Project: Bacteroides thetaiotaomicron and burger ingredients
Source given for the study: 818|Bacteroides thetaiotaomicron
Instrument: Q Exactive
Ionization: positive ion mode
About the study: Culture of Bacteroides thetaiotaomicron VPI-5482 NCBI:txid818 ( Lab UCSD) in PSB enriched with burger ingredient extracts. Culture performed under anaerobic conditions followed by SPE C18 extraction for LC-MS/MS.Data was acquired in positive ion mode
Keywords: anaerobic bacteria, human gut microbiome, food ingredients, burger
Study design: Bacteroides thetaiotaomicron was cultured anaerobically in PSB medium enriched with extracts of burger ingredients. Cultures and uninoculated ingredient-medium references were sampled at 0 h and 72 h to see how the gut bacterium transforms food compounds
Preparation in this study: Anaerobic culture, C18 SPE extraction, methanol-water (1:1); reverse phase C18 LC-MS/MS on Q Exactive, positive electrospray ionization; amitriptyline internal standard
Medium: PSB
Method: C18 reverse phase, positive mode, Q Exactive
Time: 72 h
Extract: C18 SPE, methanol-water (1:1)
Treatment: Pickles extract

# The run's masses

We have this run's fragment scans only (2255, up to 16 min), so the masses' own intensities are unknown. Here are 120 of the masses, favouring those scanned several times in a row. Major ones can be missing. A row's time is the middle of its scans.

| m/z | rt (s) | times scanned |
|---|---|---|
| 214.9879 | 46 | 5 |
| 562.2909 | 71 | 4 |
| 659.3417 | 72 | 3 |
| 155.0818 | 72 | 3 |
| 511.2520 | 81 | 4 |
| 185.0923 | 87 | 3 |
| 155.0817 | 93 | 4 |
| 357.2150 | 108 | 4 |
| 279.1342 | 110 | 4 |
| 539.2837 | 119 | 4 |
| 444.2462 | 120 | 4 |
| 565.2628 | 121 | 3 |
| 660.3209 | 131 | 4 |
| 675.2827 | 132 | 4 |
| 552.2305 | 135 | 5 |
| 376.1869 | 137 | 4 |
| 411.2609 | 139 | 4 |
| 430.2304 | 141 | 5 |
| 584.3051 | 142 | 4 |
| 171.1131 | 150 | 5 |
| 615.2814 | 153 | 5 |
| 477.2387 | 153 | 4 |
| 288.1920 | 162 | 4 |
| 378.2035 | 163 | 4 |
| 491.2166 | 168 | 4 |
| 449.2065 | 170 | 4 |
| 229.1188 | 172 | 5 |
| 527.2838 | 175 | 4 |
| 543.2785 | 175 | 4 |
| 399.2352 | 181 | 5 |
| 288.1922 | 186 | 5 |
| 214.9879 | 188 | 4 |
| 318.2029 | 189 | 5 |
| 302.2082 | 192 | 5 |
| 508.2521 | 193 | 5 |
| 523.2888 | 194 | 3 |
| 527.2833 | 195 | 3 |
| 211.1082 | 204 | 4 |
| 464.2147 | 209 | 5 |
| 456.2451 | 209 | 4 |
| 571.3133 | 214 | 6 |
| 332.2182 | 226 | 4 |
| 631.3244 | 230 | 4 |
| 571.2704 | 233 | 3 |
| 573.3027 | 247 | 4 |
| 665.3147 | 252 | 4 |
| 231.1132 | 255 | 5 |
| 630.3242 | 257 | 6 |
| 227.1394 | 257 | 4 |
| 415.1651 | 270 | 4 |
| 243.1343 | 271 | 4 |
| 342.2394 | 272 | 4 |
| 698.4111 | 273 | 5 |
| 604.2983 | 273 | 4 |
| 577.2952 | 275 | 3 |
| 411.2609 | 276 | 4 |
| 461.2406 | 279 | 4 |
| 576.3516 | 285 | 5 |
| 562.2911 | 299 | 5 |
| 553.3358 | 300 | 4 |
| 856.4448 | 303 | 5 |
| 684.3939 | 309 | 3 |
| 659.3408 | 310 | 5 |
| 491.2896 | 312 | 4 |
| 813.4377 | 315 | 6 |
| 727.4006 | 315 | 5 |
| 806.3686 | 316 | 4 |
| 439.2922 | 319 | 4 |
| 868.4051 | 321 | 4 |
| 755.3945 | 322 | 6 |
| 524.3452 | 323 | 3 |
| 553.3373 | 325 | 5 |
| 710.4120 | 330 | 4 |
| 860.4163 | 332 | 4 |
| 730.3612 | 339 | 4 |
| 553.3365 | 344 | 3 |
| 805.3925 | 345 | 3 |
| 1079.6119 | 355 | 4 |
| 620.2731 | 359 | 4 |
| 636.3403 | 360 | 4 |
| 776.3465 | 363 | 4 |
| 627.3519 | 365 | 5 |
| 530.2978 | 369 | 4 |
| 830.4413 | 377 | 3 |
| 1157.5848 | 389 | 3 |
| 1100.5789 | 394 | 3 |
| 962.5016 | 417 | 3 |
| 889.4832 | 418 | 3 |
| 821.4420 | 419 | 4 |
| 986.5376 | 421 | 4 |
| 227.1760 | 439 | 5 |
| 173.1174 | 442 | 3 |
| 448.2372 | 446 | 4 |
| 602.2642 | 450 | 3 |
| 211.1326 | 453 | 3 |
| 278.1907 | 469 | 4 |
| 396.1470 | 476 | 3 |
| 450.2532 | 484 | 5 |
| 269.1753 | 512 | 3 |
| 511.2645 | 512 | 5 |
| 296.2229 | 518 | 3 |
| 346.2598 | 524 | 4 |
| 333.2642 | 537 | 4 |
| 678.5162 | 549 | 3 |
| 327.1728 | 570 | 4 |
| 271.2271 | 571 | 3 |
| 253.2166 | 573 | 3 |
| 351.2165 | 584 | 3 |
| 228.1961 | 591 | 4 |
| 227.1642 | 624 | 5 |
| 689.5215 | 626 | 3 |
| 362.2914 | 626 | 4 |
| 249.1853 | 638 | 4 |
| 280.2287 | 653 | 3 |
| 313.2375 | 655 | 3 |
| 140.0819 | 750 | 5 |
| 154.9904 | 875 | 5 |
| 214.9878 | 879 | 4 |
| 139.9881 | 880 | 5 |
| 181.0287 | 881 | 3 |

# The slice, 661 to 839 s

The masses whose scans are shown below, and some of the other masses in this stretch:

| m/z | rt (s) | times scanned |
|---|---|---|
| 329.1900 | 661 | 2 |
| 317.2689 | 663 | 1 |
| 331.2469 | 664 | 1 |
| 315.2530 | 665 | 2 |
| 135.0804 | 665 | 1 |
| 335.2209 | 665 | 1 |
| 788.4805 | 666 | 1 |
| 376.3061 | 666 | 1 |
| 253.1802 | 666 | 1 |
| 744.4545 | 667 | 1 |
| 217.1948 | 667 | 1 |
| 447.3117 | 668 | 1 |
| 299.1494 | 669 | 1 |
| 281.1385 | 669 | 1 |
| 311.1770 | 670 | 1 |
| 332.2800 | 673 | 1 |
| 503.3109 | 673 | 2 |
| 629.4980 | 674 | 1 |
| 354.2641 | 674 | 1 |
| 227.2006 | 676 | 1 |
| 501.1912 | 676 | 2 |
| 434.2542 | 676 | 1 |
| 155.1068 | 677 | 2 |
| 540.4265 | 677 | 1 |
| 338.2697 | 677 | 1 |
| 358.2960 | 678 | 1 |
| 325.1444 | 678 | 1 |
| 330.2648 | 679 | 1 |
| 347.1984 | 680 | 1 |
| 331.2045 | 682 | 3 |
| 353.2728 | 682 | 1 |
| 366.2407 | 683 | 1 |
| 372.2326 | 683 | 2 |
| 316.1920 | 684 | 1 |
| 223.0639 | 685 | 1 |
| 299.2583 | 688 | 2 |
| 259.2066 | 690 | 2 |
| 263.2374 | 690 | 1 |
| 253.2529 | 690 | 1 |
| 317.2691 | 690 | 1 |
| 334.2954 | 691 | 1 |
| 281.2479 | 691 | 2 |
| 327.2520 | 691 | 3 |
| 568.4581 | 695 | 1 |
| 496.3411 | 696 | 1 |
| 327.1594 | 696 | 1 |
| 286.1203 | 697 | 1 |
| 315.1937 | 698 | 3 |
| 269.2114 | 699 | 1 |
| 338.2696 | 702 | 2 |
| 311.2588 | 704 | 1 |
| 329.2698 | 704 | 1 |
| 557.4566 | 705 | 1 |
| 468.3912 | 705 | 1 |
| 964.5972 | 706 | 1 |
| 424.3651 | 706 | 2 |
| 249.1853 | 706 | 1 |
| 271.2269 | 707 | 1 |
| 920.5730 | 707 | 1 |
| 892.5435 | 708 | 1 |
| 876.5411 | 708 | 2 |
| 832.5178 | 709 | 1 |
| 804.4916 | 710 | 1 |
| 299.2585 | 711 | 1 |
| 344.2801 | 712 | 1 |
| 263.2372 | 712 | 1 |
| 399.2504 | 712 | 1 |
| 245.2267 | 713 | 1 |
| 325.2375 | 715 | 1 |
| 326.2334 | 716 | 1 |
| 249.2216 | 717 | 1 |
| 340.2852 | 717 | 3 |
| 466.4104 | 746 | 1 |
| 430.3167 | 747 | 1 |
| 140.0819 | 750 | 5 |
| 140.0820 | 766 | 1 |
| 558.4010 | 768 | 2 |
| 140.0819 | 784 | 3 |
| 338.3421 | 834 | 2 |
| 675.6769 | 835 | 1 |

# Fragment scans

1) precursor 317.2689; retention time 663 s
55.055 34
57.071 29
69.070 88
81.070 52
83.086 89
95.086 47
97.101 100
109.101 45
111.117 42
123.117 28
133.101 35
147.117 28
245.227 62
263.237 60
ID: C18H37O4+; most likely C18H36O4 as [M+H]+. No structure assigned. Confidence 0.97. Class: Fatty Acyls.
Annotated peaks:
- 55.055 C4H7+
- 57.071 C4H9+
- 69.070 C5H9+
- 81.070 C6H9+
- 83.086 C6H11+
- 95.086 C7H11+
- 97.101 C7H13+
- 109.101 C8H13+
- 111.117 C8H15+
- 123.117 C9H15+
- 133.101 C10H13+
- 147.117 C11H15+
- 245.227 C18H29+
- 263.237 C18H31O+ (loss of 3 H2O)

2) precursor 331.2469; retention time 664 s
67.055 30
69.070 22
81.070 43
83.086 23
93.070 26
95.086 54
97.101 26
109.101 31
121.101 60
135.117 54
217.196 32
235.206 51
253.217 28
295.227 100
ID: C18H35O5+; most likely C18H34O5 as [M+H]+. No structure assigned. Confidence 0.99.
Annotated peaks:
- 67.055 C5H7+
- 69.070 C5H9+
- 81.070 C6H9+
- 83.086 C6H11+
- 93.070 C7H9+
- 95.086 C7H11+
- 97.101 C7H13+
- 109.101 C8H13+
- 121.101 C9H13+
- 135.117 C10H15+
- 217.196 C16H25+
- 235.206 C16H27O+
- 253.217 C16H29O2+ (loss of C2H6O3)
- 295.227 C18H31O3+ (loss of 2 H2O)

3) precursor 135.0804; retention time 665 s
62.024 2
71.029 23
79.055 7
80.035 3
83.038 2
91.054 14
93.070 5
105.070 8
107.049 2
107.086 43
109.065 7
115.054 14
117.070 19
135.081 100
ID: Ion formula C9H11O+; adduct and structure open. Confidence 1.00.
Annotated peaks:
- 79.055 C6H7+ (loss of C3H4O)
- 91.054 C7H7+ (loss of C2H4O)
- 93.070 C7H9+ (loss of C2H2O)
- 105.070 C8H9+ (loss of CH2O)
- 107.049 C7H7O+ (loss of C2H4)
- 107.086 C8H11+ (loss of CO)
- 109.065 C7H9O+ (loss of C2H2)
- 117.070 C9H9+ (loss of H2O)
- 135.081 C9H11O+ (precursor)

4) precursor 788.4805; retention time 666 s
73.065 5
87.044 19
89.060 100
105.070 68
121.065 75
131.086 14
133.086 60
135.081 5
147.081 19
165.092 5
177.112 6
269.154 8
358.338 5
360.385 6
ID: C40H70NO14+; most likely C40H66O14 as [M+NH4]+. No structure assigned. Confidence 0.79.
Annotated peaks:
- 73.065 C4H9O+
- 87.044 C4H7O2+
- 89.060 C4H9O2+
- 105.070 C8H9+
- 121.065 C8H9O+
- 131.086 C10H11+
- 133.086 C6H13O3+
- 135.081 C9H11O+
- 147.081 C10H11O+
- 165.092 C10H13O2+
- 177.112 C8H17O4+
- 269.154 C18H21O2+

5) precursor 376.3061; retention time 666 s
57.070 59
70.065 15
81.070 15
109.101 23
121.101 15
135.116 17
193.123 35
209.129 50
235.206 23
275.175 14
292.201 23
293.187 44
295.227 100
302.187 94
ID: Ion formula probably C20H42NO5+. Confidence 0.69.
Annotated peaks:
- 57.070 C4H9+
- 81.070 C6H9+
- 109.101 C8H13+
- 121.101 C9H13+
- 135.116 C10H15+
- 193.123 C12H17O2+
- 295.227 C18H31O3+

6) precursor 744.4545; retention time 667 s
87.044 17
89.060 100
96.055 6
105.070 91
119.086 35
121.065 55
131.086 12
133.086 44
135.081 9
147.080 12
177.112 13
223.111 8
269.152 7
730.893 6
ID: Fragments with one fitting formula: 135.081 C9H11O+, 133.086 C6H13O3+, 131.086 C10H11+, 121.065 C8H9O+, 119.086 C9H11+, 105.070 C8H9+, 89.060 C4H9O2+, 87.044 C4H7O2+.

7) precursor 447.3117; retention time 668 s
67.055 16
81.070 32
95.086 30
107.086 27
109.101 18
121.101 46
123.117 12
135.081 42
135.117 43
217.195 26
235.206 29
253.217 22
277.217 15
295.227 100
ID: The ion is best explained as C27H43O5+.
Annotated peaks:
- 67.055 C5H7+
- 81.070 C6H9+
- 95.086 C7H11+
- 107.086 C8H11+
- 109.101 C8H13+
- 121.101 C9H13+
- 123.117 C9H15+
- 135.081 C9H11O+
- 135.117 C10H15+
- 217.195 C16H25+
- 235.206 C16H27O+
- 253.217 C16H29O2+
- 277.217 C18H29O2+
- 295.227 C18H31O3+

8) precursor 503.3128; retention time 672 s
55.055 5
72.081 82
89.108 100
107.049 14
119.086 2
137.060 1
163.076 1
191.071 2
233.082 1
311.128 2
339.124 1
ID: Ranked ion formulas (unconfirmed): C28H43N2O6+ 0.66. Assuming C28H43N2O6+: fragments: 107.049 C7H7O+, 89.108 C4H13N2+, 72.081 C4H10N+, 55.055 C4H7+.

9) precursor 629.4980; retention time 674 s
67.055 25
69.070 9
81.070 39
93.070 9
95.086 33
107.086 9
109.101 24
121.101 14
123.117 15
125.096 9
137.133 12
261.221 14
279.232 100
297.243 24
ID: Ion formula C36H69O8+; adduct and structure open. Confidence 0.99.
Annotated peaks:
- 67.055 C5H7+
- 69.070 C5H9+
- 81.070 C6H9+
- 93.070 C7H9+
- 95.086 C7H11+
- 107.086 C8H11+
- 109.101 C8H13+
- 121.101 C9H13+
- 123.117 C9H15+
- 125.096 C8H13O+
- 137.133 C10H17+
- 261.221 C18H29O+
- 279.232 C18H31O2+
- 297.243 C18H33O3+

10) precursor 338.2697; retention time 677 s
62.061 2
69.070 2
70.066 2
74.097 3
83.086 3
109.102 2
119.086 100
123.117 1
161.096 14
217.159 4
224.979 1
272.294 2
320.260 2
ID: Ion formula probably C20H36NO3+. Another ion of the same compound would help confirm this. Confidence 0.61.
Annotated peaks:
- 119.086 C9H11+
- 161.096 C11H13O+

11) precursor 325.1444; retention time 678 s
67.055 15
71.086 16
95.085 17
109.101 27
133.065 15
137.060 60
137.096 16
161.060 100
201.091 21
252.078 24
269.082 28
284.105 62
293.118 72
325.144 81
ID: Ion formula C20H21O4+; adduct and structure open. Confidence 1.00.
Annotated peaks:
- 67.055 C5H7+
- 71.086 C5H11+
- 95.085 C7H11+
- 109.101 C8H13+
- 133.065 C9H9O+
- 137.060 C8H9O2+
- 137.096 C9H13O+
- 161.060 C10H9O2+
- 201.091 C13H13O2+
- 252.078 C16H12O3+•
- 269.082 C16H13O4+ (loss of C4H8)
- 284.105 C17H16O4+•
- 293.118 C19H17O3+ (loss of CH4O)
- 325.144 C20H21O4+ (precursor)

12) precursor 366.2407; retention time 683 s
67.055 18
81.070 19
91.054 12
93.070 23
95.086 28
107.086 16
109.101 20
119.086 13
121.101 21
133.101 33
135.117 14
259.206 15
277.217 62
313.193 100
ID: Ion formula probably C18H37ClNO4+. Confidence 0.74.
Annotated peaks:
- 67.055 C5H7+
- 81.070 C6H9+
- 91.054 C7H7+
- 93.070 C7H9+
- 95.086 C7H11+
- 107.086 C8H11+
- 109.101 C8H13+
- 119.086 C9H11+
- 121.101 C9H13+
- 133.101 C10H13+
- 135.117 C10H15+
- 313.193 C18H30ClO2+ (loss of 2 H2O + NH3)

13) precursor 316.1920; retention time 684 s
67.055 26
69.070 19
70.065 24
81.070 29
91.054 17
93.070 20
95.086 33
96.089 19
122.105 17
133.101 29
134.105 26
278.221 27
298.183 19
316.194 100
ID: Ranked ion formulas (unconfirmed): C19H26NO3+ 0.57. The first would be C19H25NO3 as [M+H]+. Assuming C19H26NO3+: fragment formulas: 133.101 C10H13+, 95.086 C7H11+, 93.070 C7H9+, 91.054 C7H7+, 81.070 C6H9+, 70.065 C4H8N+, 69.070 C5H9+, 67.055 C5H7+. Mass differences fit H2O to 298.183.

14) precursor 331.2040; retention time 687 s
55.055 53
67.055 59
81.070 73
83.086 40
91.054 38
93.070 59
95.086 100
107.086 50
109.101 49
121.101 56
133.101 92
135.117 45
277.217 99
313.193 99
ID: Level 3: related to FA 18:2;O, with +Cl -H (+33.9610 Da). So [M+H]+ of C18H31ClO3. The link is tentative.
Annotated peaks:
- 55.055 C4H7+
- 67.055 C5H7+
- 81.070 C6H9+
- 83.086 C6H11+
- 91.054 C7H7+
- 93.070 C7H9+
- 95.086 C7H11+
- 107.086 C8H11+
- 109.101 C8H13+
- 121.101 C9H13+
- 133.101 C10H13+
- 135.117 C10H15+
- 313.193 C18H30ClO2+ (loss of H2O)

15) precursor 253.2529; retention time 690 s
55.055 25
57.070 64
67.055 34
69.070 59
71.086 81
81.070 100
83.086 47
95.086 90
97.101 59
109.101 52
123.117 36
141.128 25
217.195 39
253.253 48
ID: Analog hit: FA 18:1 | [M+H]+ | delta -30.0106 | -CH2O. Formula C17H32O, [M+H]+. The link is tentative.
Annotated peaks:
- 55.055 C4H7+
- 57.070 C4H9+
- 67.055 C5H7+
- 69.070 C5H9+
- 71.086 C5H11+
- 81.070 C6H9+
- 83.086 C6H11+
- 95.086 C7H11+
- 97.101 C7H13+
- 109.101 C8H13+
- 123.117 C9H15+
- 141.128 C9H17O+
- 253.253 C17H33O+ (precursor)

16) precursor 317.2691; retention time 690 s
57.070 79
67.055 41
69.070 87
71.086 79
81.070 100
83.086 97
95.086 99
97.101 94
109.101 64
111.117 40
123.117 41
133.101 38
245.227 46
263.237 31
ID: C18H36O4, [M+H]+: 9,10-Dihydroxystearic acid or an isomer (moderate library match). CCCCCCCCC(O)C(O)CCCCCCCC(=O)O Chain isomers are possible. Belongs to Fatty Acyls.
Annotated peaks:
- 57.070 C4H9+
- 67.055 C5H7+
- 69.070 C5H9+
- 71.086 C5H11+
- 81.070 C6H9+
- 83.086 C6H11+
- 95.086 C7H11+
- 97.101 C7H13+
- 109.101 C8H13+
- 263.237 C18H31O+ (loss of 3 H2O)

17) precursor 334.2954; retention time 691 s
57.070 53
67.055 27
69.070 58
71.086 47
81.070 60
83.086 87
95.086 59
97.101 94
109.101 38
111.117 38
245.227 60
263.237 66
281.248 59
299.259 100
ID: Comes out with scan 16, and the two masses fit one molecule, C18H36O4, as [M+H]+ there and [M+NH4]+ here. C18H36O4, [M+NH4]+: 9,10-Dihydroxystearic acid or an isomer (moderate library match). CCCCCCCCC(O)C(O)CCCCCCCC(=O)O Lipid shorthand: FA 18:0;O2. Branching and double-bond position are not determined by this spectrum. Compound class: Lipids and lipid-like molecules / Fatty Acyls.
Annotated peaks:
- 57.070 C4H9+
- 67.055 C5H7+
- 69.070 C5H9+
- 71.086 C5H11+
- 81.070 C6H9+
- 83.086 C6H11+
- 95.086 C7H11+
- 97.101 C7H13+
- 109.101 C8H13+
- 245.227 C18H29+
- 263.237 C18H31O+
- 281.248 C18H33O2+ (loss of 2 H2O + NH3)
- 299.259 C18H35O3+ (loss of H2O + NH3)

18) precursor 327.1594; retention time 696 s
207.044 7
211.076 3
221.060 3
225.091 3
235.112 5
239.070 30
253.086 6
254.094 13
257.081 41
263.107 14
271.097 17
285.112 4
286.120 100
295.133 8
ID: Ion formula C20H23O4+; adduct and structure open. Confidence 1.00.
Annotated peaks:
- 235.112 C17H15O+ (loss of C3H8O3)
- 239.070 C15H11O3+ (loss of C5H12O)
- 253.086 C16H13O3+ (loss of C4H10O)
- 254.094 C16H14O3+•
- 257.081 C15H13O4+ (loss of C5H10)
- 263.107 C18H15O2+
- 271.097 C16H15O4+ (loss of C4H8)
- 286.120 C17H18O4+•
- 295.133 C19H19O3+ (loss of CH4O)

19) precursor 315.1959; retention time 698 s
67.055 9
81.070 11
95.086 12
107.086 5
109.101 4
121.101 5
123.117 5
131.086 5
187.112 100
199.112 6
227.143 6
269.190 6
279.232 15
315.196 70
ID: C20H27O3+; most likely C20H26O3 as [M+H]+. No structure assigned. Confidence 0.91. Class: Prenol lipids.
Annotated peaks:
- 67.055 C5H7+
- 81.070 C6H9+
- 95.086 C7H11+
- 107.086 C8H11+
- 121.101 C9H13+
- 123.117 C9H15+
- 131.086 C10H11+
- 187.112 C13H15O+
- 199.112 C14H15O+
- 227.143 C16H19O+ (loss of C4H8O2)
- 269.190 C19H25O+ (loss of CH2O2)
- 315.196 C20H27O3+ (precursor)
Chance of each structure for C20H26O3 [M+H]+:
- CC(C)c1ccc2c(c1)C(=O)CC1C(C)(C(=O)O)CCCC21C (0.19)
- CC(C)c1ccc2c(c1)C(=O)CC1C(C)(OC=O)CCCC21C (0.11)
- CC(C)c1ccc2c(c1)CC(=O)C1C(C)(C(=O)O)CCCC21C (0.04)
- CC(C)c1ccc2c(c1)C(=O)CC1(C)C(C(=O)O)CCCC21C (0.03)
- something else (0.63)

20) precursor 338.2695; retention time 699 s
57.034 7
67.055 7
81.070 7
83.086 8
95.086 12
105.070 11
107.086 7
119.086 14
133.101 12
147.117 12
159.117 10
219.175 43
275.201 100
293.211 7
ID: Ion formula C20H36NO3+; adduct and structure open. Confidence 0.93.
Annotated peaks:
- 57.034 C3H5O+
- 67.055 C5H7+
- 81.070 C6H9+
- 83.086 C6H11+
- 95.086 C7H11+
- 105.070 C8H9+
- 107.086 C8H11+
- 119.086 C9H11+
- 133.101 C10H13+
- 147.117 C11H15+
- 159.117 C12H15+
- 219.175 C15H23O+
- 275.201 C18H27O2+
- 293.211 C18H29O3+ (loss of C2H7N)

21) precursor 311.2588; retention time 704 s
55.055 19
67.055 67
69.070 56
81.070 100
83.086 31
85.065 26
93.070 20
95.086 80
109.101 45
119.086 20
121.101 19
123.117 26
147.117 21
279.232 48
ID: Ion formula C19H35O3+; adduct and structure open. Confidence 1.00. Class: Fatty Acyls.
Annotated peaks:
- 55.055 C4H7+
- 67.055 C5H7+
- 69.070 C5H9+
- 81.070 C6H9+
- 83.086 C6H11+
- 85.065 C5H9O+
- 93.070 C7H9+
- 95.086 C7H11+
- 109.101 C8H13+
- 119.086 C9H11+
- 121.101 C9H13+
- 123.117 C9H15+
- 147.117 C11H15+
- 279.232 C18H31O2+ (loss of CH4O)

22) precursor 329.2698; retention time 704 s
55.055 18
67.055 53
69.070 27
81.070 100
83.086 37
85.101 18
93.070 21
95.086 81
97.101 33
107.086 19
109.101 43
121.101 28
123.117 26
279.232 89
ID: C19H37O4+; most likely C19H36O4 as [M+H]+. No structure assigned. Confidence 0.85.
Annotated peaks:
- 55.055 C4H7+
- 67.055 C5H7+
- 69.070 C5H9+
- 81.070 C6H9+
- 83.086 C6H11+
- 85.101 C6H13+
- 93.070 C7H9+
- 95.086 C7H11+
- 97.101 C7H13+
- 107.086 C8H11+
- 109.101 C8H13+
- 121.101 C9H13+
- 123.117 C9H15+
- 279.232 C18H31O2+

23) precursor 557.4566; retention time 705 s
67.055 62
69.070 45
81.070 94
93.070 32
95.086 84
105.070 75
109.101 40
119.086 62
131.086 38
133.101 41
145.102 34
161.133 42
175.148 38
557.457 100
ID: Ion formula probably C36H61O4+. Confidence 0.70.
Annotated peaks:
- 67.055 C5H7+
- 69.070 C5H9+
- 81.070 C6H9+
- 93.070 C7H9+
- 95.086 C7H11+
- 105.070 C8H9+
- 109.101 C8H13+
- 119.086 C9H11+
- 131.086 C10H11+
- 133.101 C10H13+
- 145.102 C11H13+
- 161.133 C12H17+
- 175.148 C13H19+
- 557.457 C36H61O4+ (precursor)

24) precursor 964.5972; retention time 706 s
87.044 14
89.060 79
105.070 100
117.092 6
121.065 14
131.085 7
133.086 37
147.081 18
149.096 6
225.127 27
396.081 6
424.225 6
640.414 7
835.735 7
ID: Fragments with one fitting formula: 133.086 C6H13O3+, 121.065 C8H9O+, 117.092 C6H13O2+, 105.070 C8H9+, 89.060 C4H9O2+, 87.044 C4H7O2+.

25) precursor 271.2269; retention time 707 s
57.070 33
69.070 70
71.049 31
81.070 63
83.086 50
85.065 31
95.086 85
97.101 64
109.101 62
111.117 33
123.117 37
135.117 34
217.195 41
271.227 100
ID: Ion formula C16H31O3+; adduct and structure open. Confidence 1.00. Class: Fatty Acyls.
Annotated peaks:
- 57.070 C4H9+
- 69.070 C5H9+
- 71.049 C4H7O+
- 81.070 C6H9+
- 83.086 C6H11+
- 85.065 C5H9O+
- 95.086 C7H11+
- 97.101 C7H13+
- 109.101 C8H13+
- 111.117 C8H15+
- 123.117 C9H15+
- 135.117 C10H15+
- 217.195 C16H25+ (loss of 3 H2O)
- 271.227 C16H31O3+ (precursor)

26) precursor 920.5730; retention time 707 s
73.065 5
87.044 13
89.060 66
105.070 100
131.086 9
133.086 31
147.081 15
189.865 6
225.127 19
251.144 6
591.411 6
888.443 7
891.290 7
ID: Fragments with one fitting formula: 133.086 C6H13O3+, 131.086 C10H11+, 105.070 C8H9+, 89.060 C4H9O2+, 87.044 C4H7O2+.

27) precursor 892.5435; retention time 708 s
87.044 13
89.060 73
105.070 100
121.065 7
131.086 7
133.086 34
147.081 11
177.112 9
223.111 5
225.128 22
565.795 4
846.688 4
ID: C48H78NO14+; most likely C48H74O14 as [M+NH4]+. No structure assigned. Confidence 0.95. Class: Benzene and substituted derivatives.
Annotated peaks:
- 87.044 C4H7O2+
- 105.070 C8H9+
- 121.065 C8H9O+
- 131.086 C10H11+
- 147.081 C10H11O+
- 223.111 C16H15O+
- 225.128 C16H17O+

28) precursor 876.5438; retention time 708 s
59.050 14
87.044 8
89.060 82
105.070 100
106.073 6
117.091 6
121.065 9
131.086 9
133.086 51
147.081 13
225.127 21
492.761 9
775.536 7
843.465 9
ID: Fragments with one fitting formula: 133.086 C6H13O3+, 131.086 C10H11+, 121.065 C8H9O+, 117.091 C6H13O2+, 105.070 C8H9+, 89.060 C4H9O2+, 87.044 C4H7O2+, 59.050 C3H7O+.

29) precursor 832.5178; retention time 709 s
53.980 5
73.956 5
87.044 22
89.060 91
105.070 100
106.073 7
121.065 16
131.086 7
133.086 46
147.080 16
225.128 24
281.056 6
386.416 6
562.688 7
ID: Fragments with one fitting formula: 133.086 C6H13O3+, 131.086 C10H11+, 121.065 C8H9O+, 105.070 C8H9+, 89.060 C4H9O2+, 87.044 C4H7O2+.

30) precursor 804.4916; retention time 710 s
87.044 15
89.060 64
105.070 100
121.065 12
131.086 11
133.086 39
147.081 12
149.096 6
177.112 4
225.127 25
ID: C44H70NO12+; most likely C44H66O12 as [M+NH4]+. No structure assigned. Confidence 0.72.
Annotated peaks:
- 87.044 C4H7O2+
- 105.070 C8H9+
- 121.065 C8H9O+
- 131.086 C10H11+
- 147.081 C10H11O+
- 149.096 C10H13O+
- 225.127 C16H17O+

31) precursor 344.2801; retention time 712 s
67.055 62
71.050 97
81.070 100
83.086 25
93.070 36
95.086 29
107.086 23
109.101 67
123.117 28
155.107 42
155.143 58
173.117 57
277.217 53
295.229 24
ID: Ion formula C19H38NO4+; adduct and structure open. Confidence 1.00.
Annotated peaks:
- 67.055 C5H7+
- 71.050 C4H7O+
- 81.070 C6H9+
- 83.086 C6H11+
- 93.070 C7H9+
- 95.086 C7H11+
- 107.086 C8H11+
- 109.101 C8H13+
- 123.117 C9H15+
- 155.107 C9H15O2+
- 155.143 C10H19O+
- 173.117 C9H17O3+
- 277.217 C18H29O2+

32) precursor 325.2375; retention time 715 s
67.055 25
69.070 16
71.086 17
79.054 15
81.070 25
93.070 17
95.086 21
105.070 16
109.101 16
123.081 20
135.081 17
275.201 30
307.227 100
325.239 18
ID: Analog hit: FA 18:2;O3 | [M+H-H2O]+ | delta +14.0157 | +CH2. That gives C19H33O4+. The link is tentative.
Annotated peaks:
- 67.055 C5H7+
- 69.070 C5H9+
- 79.054 C6H7+
- 81.070 C6H9+
- 93.070 C7H9+
- 95.086 C7H11+
- 105.070 C8H9+
- 109.101 C8H13+
- 123.081 C8H11O+
- 135.081 C9H11O+
- 275.201 C18H27O2+
- 307.227 C19H31O3+ (loss of H2O)
- 325.239 C19H33O4+ (precursor)

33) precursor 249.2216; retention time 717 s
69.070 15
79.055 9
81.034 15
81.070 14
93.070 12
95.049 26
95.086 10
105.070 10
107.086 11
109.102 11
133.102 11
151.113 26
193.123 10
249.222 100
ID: Ion formula C17H29O+; adduct and structure open. Confidence 0.98.
Annotated peaks:
- 69.070 C5H9+
- 79.055 C6H7+
- 81.034 C5H5O+
- 81.070 C6H9+
- 93.070 C7H9+
- 95.049 C6H7O+
- 95.086 C7H11+
- 105.070 C8H9+
- 107.086 C8H11+
- 109.102 C8H13+
- 133.102 C10H13+
- 151.113 C10H15O+ (loss of C7H14)
- 249.222 C17H29O+ (precursor)

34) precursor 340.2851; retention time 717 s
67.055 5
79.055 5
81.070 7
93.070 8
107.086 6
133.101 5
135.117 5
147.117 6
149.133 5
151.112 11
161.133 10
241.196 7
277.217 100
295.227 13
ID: Ion formula C20H38NO3+; adduct and structure open. Confidence 1.00.
Annotated peaks:
- 67.055 C5H7+
- 79.055 C6H7+
- 81.070 C6H9+
- 93.070 C7H9+
- 107.086 C8H11+
- 133.101 C10H13+
- 135.117 C10H15+
- 147.117 C11H15+
- 149.133 C11H17+
- 151.112 C10H15O+
- 161.133 C12H17+
- 241.196 C18H25+
- 277.217 C18H29O2+
- 295.227 C18H31O3+ (loss of C2H7N)

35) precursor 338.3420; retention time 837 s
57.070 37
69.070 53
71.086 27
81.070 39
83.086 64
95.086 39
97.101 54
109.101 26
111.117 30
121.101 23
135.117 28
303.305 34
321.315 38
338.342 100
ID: Ion formula C22H44NO+; adduct and structure open. Confidence 1.00. Class: Fatty Acyls. May be an in-source fragment.
Annotated peaks:
- 57.070 C4H9+
- 69.070 C5H9+
- 71.086 C5H11+
- 81.070 C6H9+
- 83.086 C6H11+
- 95.086 C7H11+
- 97.101 C7H13+
- 109.101 C8H13+
- 111.117 C8H15+
- 121.101 C9H13+
- 135.117 C10H15+
- 303.305 C22H39+ (loss of H2O + NH3)
- 321.315 C22H41O+ (loss of NH3)
- 338.342 C22H44NO+ (precursor)

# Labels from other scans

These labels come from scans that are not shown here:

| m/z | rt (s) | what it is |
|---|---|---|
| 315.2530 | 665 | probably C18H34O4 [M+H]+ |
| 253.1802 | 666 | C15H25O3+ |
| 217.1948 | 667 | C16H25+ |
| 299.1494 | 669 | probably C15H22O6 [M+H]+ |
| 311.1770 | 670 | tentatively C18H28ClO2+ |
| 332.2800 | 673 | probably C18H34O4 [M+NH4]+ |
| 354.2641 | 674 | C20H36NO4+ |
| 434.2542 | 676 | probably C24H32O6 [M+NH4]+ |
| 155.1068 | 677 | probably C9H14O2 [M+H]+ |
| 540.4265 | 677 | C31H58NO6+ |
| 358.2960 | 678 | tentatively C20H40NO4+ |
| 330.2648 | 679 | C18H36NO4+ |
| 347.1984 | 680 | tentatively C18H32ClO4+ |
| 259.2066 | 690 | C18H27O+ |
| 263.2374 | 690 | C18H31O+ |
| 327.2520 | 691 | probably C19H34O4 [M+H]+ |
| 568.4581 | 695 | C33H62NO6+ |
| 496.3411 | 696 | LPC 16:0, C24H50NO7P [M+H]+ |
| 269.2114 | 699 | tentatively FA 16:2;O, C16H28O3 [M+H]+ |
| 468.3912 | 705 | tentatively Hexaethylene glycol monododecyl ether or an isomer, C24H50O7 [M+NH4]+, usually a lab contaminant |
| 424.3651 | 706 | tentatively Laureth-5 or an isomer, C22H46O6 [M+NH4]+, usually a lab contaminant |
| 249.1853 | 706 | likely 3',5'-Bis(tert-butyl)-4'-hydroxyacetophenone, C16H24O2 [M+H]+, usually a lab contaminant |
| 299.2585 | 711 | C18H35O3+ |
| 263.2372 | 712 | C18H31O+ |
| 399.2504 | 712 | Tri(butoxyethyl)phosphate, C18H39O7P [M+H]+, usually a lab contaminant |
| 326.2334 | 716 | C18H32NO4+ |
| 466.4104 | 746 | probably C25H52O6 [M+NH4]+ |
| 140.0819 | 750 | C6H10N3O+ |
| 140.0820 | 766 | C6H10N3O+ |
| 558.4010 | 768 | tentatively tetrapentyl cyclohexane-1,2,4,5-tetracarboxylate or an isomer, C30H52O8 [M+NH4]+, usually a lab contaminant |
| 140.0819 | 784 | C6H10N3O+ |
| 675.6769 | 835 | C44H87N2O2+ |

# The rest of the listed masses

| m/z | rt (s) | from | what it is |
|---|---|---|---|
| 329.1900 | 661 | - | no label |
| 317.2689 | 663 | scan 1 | probably C18H36O4 [M+H]+ |
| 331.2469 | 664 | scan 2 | probably C18H34O5 [M+H]+ |
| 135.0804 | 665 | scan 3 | C9H11O+ |
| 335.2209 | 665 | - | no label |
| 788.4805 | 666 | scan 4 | probably C40H66O14 [M+NH4]+ |
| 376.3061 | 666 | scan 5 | tentatively C20H42NO5+ |
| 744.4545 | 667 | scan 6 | no label |
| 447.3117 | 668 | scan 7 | C27H43O5+ |
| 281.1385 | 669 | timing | probably [M+H-H2O]+ of the molecule that gives 299.1494 (C15H22O6) |
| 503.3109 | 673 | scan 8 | no label |
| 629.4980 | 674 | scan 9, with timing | probably [2M+H]+ of the molecule that gives 332.2800 (C18H34O4) |
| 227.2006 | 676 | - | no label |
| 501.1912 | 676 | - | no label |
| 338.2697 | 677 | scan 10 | tentatively C20H36NO3+ |
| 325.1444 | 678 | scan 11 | C20H21O4+ |
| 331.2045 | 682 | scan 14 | probably C18H31ClO3 [M+H]+ |
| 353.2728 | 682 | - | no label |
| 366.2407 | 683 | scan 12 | tentatively C18H37ClNO4+ |
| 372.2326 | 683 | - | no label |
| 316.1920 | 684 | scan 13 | no label |
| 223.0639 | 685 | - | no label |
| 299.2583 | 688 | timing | probably [M+H-H2O]+ of the molecule that gives 317.2691 (tentatively 9,10-Dihydroxystearic acid or an isomer) |
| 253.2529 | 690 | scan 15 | probably C17H32O [M+H]+ |
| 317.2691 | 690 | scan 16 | tentatively 9,10-Dihydroxystearic acid or an isomer, C18H36O4 [M+H]+ |
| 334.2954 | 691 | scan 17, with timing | probably [M+NH4]+ of the molecule that gives 317.2691 (tentatively 9,10-Dihydroxystearic acid or an isomer) |
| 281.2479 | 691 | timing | probably [M+H-2H2O]+ of the molecule that gives 317.2691 (tentatively 9,10-Dihydroxystearic acid or an isomer) |
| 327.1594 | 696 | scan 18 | C20H23O4+ |
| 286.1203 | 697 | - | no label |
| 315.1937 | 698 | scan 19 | probably C20H26O3 [M+H]+ |
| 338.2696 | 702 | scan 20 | C20H36NO3+ |
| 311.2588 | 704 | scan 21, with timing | probably [M+H-H2O]+ of the molecule that gives 329.2698 (C19H36O4) |
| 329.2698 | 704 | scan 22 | probably C19H36O4 [M+H]+ |
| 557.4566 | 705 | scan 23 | tentatively C36H61O4+ |
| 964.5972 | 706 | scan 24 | no label |
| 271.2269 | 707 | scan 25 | C16H31O3+ |
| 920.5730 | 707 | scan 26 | no label |
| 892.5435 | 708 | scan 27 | probably C48H74O14 [M+NH4]+ |
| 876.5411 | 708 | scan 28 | no label |
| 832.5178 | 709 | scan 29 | no label |
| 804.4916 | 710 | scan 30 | probably C44H66O12 [M+NH4]+ |
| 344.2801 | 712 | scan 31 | C19H38NO4+ |
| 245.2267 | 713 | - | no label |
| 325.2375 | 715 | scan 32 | C19H33O4+ |
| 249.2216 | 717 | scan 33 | C17H29O+ |
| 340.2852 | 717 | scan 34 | C20H38NO3+ |
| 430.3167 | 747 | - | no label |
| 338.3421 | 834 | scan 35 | C22H44NO+ |

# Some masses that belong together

- At 669 s, 2 masses probably come from one molecule, C15H22O6: 299.1494 [M+H]+ and 281.1385 [M+H-H2O]+.
- At 673 s, 2 masses probably come from one molecule, C18H34O4: 332.2800 [M+NH4]+ and 629.4980 [2M+H]+.
- At 690 s, 4 masses probably come from one molecule, tentatively 9,10-Dihydroxystearic acid or an isomer (C18H36O4): 317.2691 [M+H]+, 334.2954 [M+NH4]+, 299.2583 [M+H-H2O]+ and 281.2479 [M+H-2H2O]+.
- At 704 s, 2 masses probably come from one molecule, C19H36O4: 329.2698 [M+H]+ and 311.2588 [M+H-H2O]+.